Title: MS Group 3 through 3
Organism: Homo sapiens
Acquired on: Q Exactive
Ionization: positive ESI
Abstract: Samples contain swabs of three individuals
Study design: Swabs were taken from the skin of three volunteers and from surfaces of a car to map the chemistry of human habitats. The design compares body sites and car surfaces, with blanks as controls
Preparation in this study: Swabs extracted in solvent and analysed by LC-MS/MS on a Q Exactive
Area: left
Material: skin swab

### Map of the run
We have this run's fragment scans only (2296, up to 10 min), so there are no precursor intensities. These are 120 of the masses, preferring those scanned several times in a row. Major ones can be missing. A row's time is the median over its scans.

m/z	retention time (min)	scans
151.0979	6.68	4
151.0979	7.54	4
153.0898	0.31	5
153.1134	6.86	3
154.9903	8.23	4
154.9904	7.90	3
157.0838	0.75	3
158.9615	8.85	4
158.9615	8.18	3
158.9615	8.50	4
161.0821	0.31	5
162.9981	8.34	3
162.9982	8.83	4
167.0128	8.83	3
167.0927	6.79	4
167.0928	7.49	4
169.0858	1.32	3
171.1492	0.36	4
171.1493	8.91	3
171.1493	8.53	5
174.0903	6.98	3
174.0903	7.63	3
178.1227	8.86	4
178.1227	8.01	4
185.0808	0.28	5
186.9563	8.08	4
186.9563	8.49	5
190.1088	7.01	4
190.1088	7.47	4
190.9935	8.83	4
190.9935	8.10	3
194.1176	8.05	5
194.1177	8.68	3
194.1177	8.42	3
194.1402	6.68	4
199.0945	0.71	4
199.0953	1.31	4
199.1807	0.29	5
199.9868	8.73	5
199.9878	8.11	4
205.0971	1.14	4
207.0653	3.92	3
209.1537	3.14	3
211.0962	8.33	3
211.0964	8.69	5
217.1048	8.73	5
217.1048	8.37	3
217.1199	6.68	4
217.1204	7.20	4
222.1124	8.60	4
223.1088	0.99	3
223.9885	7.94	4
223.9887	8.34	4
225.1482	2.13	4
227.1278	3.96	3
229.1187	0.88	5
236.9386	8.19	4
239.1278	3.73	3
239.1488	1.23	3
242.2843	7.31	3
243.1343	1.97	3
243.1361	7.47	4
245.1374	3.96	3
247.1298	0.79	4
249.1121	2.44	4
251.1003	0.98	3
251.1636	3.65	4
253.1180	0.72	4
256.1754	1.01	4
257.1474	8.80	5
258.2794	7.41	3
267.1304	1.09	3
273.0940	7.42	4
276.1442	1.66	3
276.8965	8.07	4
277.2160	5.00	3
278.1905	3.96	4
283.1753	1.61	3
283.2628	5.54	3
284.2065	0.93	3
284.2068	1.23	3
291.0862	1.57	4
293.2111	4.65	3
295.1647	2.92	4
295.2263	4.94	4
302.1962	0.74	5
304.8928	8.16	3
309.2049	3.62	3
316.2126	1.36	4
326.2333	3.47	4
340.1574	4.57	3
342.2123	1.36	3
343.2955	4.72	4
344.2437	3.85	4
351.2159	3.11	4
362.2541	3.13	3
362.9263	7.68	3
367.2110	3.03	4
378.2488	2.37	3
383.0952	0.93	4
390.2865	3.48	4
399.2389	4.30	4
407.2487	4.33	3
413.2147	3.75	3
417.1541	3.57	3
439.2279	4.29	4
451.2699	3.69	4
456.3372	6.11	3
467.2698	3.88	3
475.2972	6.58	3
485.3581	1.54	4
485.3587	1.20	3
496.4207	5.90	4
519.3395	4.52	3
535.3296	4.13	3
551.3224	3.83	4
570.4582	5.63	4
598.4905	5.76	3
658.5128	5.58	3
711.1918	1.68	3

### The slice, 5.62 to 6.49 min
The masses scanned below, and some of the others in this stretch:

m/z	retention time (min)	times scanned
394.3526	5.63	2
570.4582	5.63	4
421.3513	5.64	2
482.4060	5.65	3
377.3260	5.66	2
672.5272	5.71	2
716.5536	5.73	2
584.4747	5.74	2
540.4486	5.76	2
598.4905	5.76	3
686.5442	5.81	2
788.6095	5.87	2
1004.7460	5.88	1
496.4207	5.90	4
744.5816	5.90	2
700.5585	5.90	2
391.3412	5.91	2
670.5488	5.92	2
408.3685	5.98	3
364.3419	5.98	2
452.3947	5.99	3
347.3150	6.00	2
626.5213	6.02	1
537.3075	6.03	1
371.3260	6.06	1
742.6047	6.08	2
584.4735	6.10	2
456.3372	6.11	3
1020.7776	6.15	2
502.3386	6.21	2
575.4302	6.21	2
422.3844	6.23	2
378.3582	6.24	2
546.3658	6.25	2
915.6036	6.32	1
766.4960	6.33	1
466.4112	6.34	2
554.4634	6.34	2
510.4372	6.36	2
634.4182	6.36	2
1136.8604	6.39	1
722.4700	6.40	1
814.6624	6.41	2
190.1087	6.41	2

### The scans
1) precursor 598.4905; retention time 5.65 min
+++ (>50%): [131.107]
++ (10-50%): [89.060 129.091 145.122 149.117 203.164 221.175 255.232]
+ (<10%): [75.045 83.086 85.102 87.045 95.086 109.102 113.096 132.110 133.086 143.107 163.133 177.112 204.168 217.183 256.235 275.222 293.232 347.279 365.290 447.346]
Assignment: Best ion formula, uncertain: C31H68NO9+. Estimated probability 0.69.
Peaks: 293.232 C15H33O5+; 275.222 C15H31O4+; 255.232 C16H31O2+; 221.175 C11H25O4+; 203.164 C11H23O3+; 149.117 C7H17O3+; 145.122 C8H17O2+; 131.107 C7H15O2+; 129.091 C7H13O2+

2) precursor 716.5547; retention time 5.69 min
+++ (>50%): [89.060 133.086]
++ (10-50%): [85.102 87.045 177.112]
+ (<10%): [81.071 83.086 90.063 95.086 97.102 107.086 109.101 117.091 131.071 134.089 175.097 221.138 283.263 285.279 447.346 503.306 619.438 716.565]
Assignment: Likely formula C36H74O12 ([M+NH4]+, ion C36H78NO12+). Estimated probability 0.74. Class: Organooxygen compounds.
Possible structures for C36H74O12 [M+NH4]+ (probability): CCCCCCCCCCCCCCOCCOCCOCCOCCOCCOCCOCCOCCOCCOCCOCCO (46%); something else (54%)
Peaks: 503.306 C22H47O12+; 283.263 C18H35O2+; 221.138 C10H21O5+; 177.112 C8H17O4+; 133.086 C6H13O3+; 117.091 C6H13O2+; 89.060 C4H9O2+; 87.045 C4H7O2+; 85.102 C6H13+

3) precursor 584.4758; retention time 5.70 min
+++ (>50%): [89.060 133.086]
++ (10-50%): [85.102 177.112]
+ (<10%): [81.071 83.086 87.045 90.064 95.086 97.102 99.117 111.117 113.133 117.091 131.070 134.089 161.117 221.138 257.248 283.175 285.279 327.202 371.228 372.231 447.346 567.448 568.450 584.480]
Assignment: [M+NH4]+ of C30H62O9; a weak lead is CCCCCCCCCCCCCCOCCOCCOCCOCCOCCOCCOCCOCCO or something close to it. Estimated probability 0.64.
Peaks: 584.480 C30H66NO9+ precursor; 567.448 C30H63O9+ (loss of NH3); 371.228 C16H35O9+; 257.248 C16H33O2+; 177.112 C8H17O4+; 133.086 C6H13O3+; 117.091 C6H13O2+; 97.102 C7H13+; 89.060 C4H9O2+; 87.045 C4H7O2+; 85.102 C6H13+; 83.086 C6H11+

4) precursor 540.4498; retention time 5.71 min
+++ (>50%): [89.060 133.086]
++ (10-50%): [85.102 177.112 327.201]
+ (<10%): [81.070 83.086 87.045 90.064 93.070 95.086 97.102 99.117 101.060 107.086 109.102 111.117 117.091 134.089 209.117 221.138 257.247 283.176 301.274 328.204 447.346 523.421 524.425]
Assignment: [M+NH4]+ of C28H58O8; a weak lead is CCCCCCCCCCCCCCOCCOCCOCCOCCOCCOCCOCCO or something close to it. Estimated probability 0.52.
Peaks: 523.421 C28H59O8+ (loss of NH3); 327.201 C14H31O8+; 209.117 C12H17O3+; 117.091 C6H13O2+; 111.117 C8H15+; 101.060 C5H9O2+; 99.117 C7H15+; 97.102 C7H13+; 87.045 C4H7O2+; 85.102 C6H13+; 83.086 C6H11+; 81.070 C6H9+

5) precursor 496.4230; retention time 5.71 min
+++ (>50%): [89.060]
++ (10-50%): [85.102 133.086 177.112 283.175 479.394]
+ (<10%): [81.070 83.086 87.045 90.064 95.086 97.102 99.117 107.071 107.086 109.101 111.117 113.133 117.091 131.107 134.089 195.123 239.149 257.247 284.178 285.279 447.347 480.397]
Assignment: [M+NH4]+ of C26H54O7; a weak lead is 3,6,9,12,15,18-Hexaoxadotriacontan-1-ol, CCCCCCCCCCCCCCOCCOCCOCCOCCOCCOCCO or something close to it. Estimated probability 0.58. Class: Organooxygen compounds.
Peaks: 479.394 C26H55O7+ (loss of NH3); 283.175 C12H27O7+; 257.247 C16H33O2+; 117.091 C6H13O2+; 97.102 C7H13+; 87.045 C4H7O2+; 85.102 C6H13+

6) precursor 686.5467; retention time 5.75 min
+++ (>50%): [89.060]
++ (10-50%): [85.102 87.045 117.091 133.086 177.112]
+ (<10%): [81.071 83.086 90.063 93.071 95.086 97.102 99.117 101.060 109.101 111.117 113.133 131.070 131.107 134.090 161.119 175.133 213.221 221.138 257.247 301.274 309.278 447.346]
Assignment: By mass alone: 117.091 C6H13O2+, 111.117 C8H15+, 97.102 C7H13+, 89.060 C4H9O2+, 87.045 C4H7O2+, 85.102 C6H13+, 83.086 C6H11+. Commonly read as 89.060 (polyethylene glycol unit), though other structures fit. No confident formula. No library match.

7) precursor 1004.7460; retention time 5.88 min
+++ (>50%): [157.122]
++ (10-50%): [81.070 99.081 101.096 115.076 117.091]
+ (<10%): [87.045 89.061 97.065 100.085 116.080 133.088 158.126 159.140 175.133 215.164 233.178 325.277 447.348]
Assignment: By mass alone: 117.091 C6H13O2+, 115.076 C6H11O2+, 101.096 C6H13O+, 99.081 C6H11O+, 97.065 C6H9O+, 87.045 C4H7O2+, 81.070 C6H9+. No confident formula. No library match.

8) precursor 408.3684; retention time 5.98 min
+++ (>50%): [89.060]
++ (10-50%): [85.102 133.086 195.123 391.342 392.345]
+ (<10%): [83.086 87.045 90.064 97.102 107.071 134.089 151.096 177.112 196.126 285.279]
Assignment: [M+NH4]+ of C22H46O5; a weak lead is 2-[2-[2-(2-tetradecoxyethoxy)ethoxy]ethoxy]ethanol, CCCCCCCCCCCCCCOCCOCCOCCOCCO or something close to it. Estimated probability 0.69.
Peaks: 391.342 C22H47O5+ (loss of NH3); 195.123 C8H19O5+; 151.096 C6H15O4+; 107.071 C4H11O3+; 85.102 C6H13+

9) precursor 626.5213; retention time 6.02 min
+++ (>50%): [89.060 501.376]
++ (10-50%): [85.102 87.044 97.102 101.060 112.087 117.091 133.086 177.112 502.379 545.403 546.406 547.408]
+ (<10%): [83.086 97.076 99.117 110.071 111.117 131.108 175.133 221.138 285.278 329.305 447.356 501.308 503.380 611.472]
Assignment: Likely formula C33H68O9 ([M+NH4]+, ion C33H72NO9+). This scan alone may not settle the call. Estimated probability 0.81.
Possible structures for C33H68O9 [M+NH4]+ (probability): CCCCCCCCCCCCCCCCCOCCOCCOCCOCCOCCOCCOCCOCCO (36%); CCCCCCCCCCCCCCCOCCOCCOCCOCCOCCOCCOCCOCCOCC (3%); something else (61%)
Peaks: 329.305 C20H41O3+; 175.133 C9H19O3+; 117.091 C6H13O2+; 111.117 C8H15+; 101.060 C5H9O2+; 99.117 C7H15+; 97.102 C7H13+; 87.044 C4H7O2+; 85.102 C6H13+; 83.086 C6H11+

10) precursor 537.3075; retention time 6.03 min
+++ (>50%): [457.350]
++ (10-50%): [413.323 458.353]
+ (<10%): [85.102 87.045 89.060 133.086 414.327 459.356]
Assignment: Likely CCCCCCCCCCCCCCOCCOCCOCCOCCOCCOS(=O)(=O)O or a close isomer (C24H50O9S, [M+Na]+). Estimated probability 0.72.
Peaks: 457.350 C24H50NaO6+ (loss of SO3); 413.323 C22H46NaO5+ (loss of C2H4O4S); 89.060 C4H9O2+

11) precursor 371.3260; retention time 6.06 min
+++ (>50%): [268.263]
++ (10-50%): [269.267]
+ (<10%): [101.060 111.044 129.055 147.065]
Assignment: Best ion formula, uncertain: C21H43N2O3+. Estimated probability 0.77.
Peaks: 268.263 C17H34NO+ (loss of C4H9NO2); 129.055 C6H9O3+

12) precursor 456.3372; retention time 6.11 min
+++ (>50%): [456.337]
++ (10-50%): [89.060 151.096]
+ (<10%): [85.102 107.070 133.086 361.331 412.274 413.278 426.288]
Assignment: Best ion formula, uncertain: C31H42N3+. This scan alone may not settle the call.

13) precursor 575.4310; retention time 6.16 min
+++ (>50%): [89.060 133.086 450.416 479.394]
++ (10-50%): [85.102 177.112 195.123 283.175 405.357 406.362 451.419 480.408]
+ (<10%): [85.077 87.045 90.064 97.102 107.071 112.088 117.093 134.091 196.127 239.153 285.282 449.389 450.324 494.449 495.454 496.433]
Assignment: By mass alone: 89.060 C4H9O2+, 85.102 C6H13+. Commonly read as 89.060 (polyethylene glycol unit), though other structures fit. No confident formula. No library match.

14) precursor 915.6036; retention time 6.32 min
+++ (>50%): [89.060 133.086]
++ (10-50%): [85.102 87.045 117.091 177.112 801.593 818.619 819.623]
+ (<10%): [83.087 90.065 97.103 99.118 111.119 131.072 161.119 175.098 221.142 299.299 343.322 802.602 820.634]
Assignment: By mass alone: 117.091 C6H13O2+, 89.060 C4H9O2+, 87.045 C4H7O2+, 85.102 C6H13+. Commonly read as 89.060 (polyethylene glycol unit), though other structures fit. No confident formula. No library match.

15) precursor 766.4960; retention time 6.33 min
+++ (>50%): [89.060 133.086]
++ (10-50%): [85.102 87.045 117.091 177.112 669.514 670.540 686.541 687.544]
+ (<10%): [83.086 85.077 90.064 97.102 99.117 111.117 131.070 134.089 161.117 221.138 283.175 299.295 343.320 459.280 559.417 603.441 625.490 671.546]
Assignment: Neutral losses: SO3 to 686.541. By mass alone: 117.091 C6H13O2+, 97.102 C7H13+, 89.060 C4H9O2+, 87.045 C4H7O2+, 85.102 C6H13+. Commonly read as 89.060 (polyethylene glycol unit), though other structures fit. No confident formula. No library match.

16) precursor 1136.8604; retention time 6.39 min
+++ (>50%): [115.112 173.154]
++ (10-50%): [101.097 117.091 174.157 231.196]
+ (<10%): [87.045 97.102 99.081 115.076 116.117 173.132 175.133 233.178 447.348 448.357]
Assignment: By mass alone: 117.091 C6H13O2+, 115.112 C7H15O+, 115.076 C6H11O2+, 101.097 C6H13O+, 99.081 C6H11O+. No confident formula. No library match.

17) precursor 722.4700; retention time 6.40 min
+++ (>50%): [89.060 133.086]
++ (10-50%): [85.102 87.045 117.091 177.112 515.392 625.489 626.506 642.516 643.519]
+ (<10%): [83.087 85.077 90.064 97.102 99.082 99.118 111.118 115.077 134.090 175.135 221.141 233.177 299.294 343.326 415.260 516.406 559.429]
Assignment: Neutral losses: SO3 to 642.516. By mass alone: 117.091 C6H13O2+, 89.060 C4H9O2+, 87.045 C4H7O2+, 85.102 C6H13+. Commonly read as 89.060 (polyethylene glycol unit), though other structures fit. No confident formula. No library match.

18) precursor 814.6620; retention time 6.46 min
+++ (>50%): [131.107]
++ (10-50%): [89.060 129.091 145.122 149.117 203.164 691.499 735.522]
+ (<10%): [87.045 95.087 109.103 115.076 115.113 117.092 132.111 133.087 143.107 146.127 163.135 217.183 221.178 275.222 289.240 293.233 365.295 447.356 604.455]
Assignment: [M+NH4]+ of C43H88O12; a weak lead is CCCCCCCCCCCCCCCCCCOCCOCCOCCCCCOCCOCCOCCOCCOCCOCCOCCOCCO or something close to it. This scan alone may not settle the call. Estimated probability 0.51.
Peaks: 293.233 C15H33O5+; 275.222 C15H31O4+; 203.164 C11H23O3+; 149.117 C7H17O3+; 145.122 C8H17O2+; 143.107 C8H15O2+; 131.107 C7H15O2+; 129.091 C7H13O2+

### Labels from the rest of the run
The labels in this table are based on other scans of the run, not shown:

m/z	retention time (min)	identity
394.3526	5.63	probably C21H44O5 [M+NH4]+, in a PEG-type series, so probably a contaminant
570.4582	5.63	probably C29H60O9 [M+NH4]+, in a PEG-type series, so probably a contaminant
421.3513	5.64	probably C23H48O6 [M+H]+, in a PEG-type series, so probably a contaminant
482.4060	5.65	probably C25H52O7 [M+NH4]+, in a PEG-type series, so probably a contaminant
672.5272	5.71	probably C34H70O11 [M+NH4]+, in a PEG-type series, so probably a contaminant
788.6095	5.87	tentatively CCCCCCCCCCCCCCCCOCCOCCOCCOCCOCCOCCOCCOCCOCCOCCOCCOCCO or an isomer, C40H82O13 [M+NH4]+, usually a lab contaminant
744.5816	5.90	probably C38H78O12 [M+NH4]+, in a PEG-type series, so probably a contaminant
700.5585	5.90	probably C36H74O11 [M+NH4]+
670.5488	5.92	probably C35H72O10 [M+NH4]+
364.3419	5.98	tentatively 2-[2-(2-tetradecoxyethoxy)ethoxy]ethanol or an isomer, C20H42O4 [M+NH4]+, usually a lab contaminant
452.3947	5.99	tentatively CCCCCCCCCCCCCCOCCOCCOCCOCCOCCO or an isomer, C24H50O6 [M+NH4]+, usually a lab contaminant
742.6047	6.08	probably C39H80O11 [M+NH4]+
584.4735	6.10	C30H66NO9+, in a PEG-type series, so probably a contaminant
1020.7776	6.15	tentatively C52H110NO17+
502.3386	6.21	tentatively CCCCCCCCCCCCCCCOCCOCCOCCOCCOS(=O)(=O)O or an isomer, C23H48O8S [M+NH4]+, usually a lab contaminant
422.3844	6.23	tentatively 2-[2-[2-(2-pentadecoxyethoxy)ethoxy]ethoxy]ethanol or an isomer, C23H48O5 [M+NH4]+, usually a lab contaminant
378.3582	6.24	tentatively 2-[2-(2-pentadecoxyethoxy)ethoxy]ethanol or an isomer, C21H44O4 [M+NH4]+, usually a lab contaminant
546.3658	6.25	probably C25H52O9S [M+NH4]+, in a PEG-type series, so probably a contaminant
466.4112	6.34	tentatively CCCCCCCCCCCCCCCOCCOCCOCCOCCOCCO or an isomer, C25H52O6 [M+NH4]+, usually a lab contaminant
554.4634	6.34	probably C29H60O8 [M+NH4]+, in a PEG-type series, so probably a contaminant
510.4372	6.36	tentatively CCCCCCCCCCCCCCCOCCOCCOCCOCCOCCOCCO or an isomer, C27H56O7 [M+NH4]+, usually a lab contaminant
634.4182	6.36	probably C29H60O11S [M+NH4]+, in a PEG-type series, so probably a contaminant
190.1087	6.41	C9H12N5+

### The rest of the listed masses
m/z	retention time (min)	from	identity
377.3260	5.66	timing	probably [M+H]+ of the molecule that gives 394.3526 (C21H44O5), in a PEG-type series, so probably a contaminant
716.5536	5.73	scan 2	probably C36H74O12 [M+NH4]+, in a PEG-type series, so probably a contaminant
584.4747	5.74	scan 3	tentatively CCCCCCCCCCCCCCOCCOCCOCCOCCOCCOCCOCCOCCO or an isomer, C30H62O9 [M+NH4]+, usually a lab contaminant
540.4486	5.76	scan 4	tentatively CCCCCCCCCCCCCCOCCOCCOCCOCCOCCOCCOCCO or an isomer, C28H58O8 [M+NH4]+, usually a lab contaminant
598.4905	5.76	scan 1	tentatively C31H68NO9+
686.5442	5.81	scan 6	unassigned
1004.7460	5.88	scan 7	unassigned
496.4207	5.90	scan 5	tentatively 3,6,9,12,15,18-Hexaoxadotriacontan-1-ol or an isomer, C26H54O7 [M+NH4]+, usually a lab contaminant
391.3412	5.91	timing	probably [M+H]+ of the molecule that gives 408.3685 (C22H46O5), usually a lab contaminant
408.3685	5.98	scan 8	tentatively 2-[2-[2-(2-tetradecoxyethoxy)ethoxy]ethoxy]ethanol or an isomer, C22H46O5 [M+NH4]+, usually a lab contaminant
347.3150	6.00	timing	probably [M+H]+ of the molecule that gives 364.3419 (tentatively 2-[2-(2-tetradecoxyethoxy)ethoxy]ethanol or an isomer), usually a lab contaminant
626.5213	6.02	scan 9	probably C33H68O9 [M+NH4]+
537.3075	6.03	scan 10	likely CCCCCCCCCCCCCCOCCOCCOCCOCCOCCOS(=O)(=O)O or an isomer, C24H50O9S [M+Na]+, usually a lab contaminant
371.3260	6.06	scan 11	tentatively C21H43N2O3+
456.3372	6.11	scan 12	tentatively C31H42N3+
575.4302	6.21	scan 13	unassigned
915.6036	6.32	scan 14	unassigned
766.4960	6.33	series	likely an ethoxylated polymer, one of a series 44.026 Da apart in neutral mass
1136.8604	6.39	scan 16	unassigned
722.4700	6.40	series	likely an ethoxylated polymer, one of a series 44.026 Da apart in neutral mass
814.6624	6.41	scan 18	tentatively CCCCCCCCCCCCCCCCCCOCCOCCOCCCCCOCCOCCOCCOCCOCCOCCOCCOCCO or an isomer, C43H88O12 [M+NH4]+, usually a lab contaminant

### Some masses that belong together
- At 5.63 min, 2 masses probably come from one molecule, C21H44O5, in a PEG-type series, so probably a contaminant: 394.3526 [M+NH4]+ and 377.3260 [M+H]+.
- At 5.98 min, 2 masses probably come from one molecule, tentatively 2-[2-[2-(2-tetradecoxyethoxy)ethoxy]ethoxy]ethanol or an isomer (C22H46O5), usually a lab contaminant: 408.3685 [M+NH4]+ and 391.3412 [M+H]+.
- At 5.98 min, 2 masses probably come from one molecule, tentatively 2-[2-(2-tetradecoxyethoxy)ethoxy]ethanol or an isomer (C20H42O4), usually a lab contaminant: 364.3419 [M+NH4]+ and 347.3150 [M+H]+.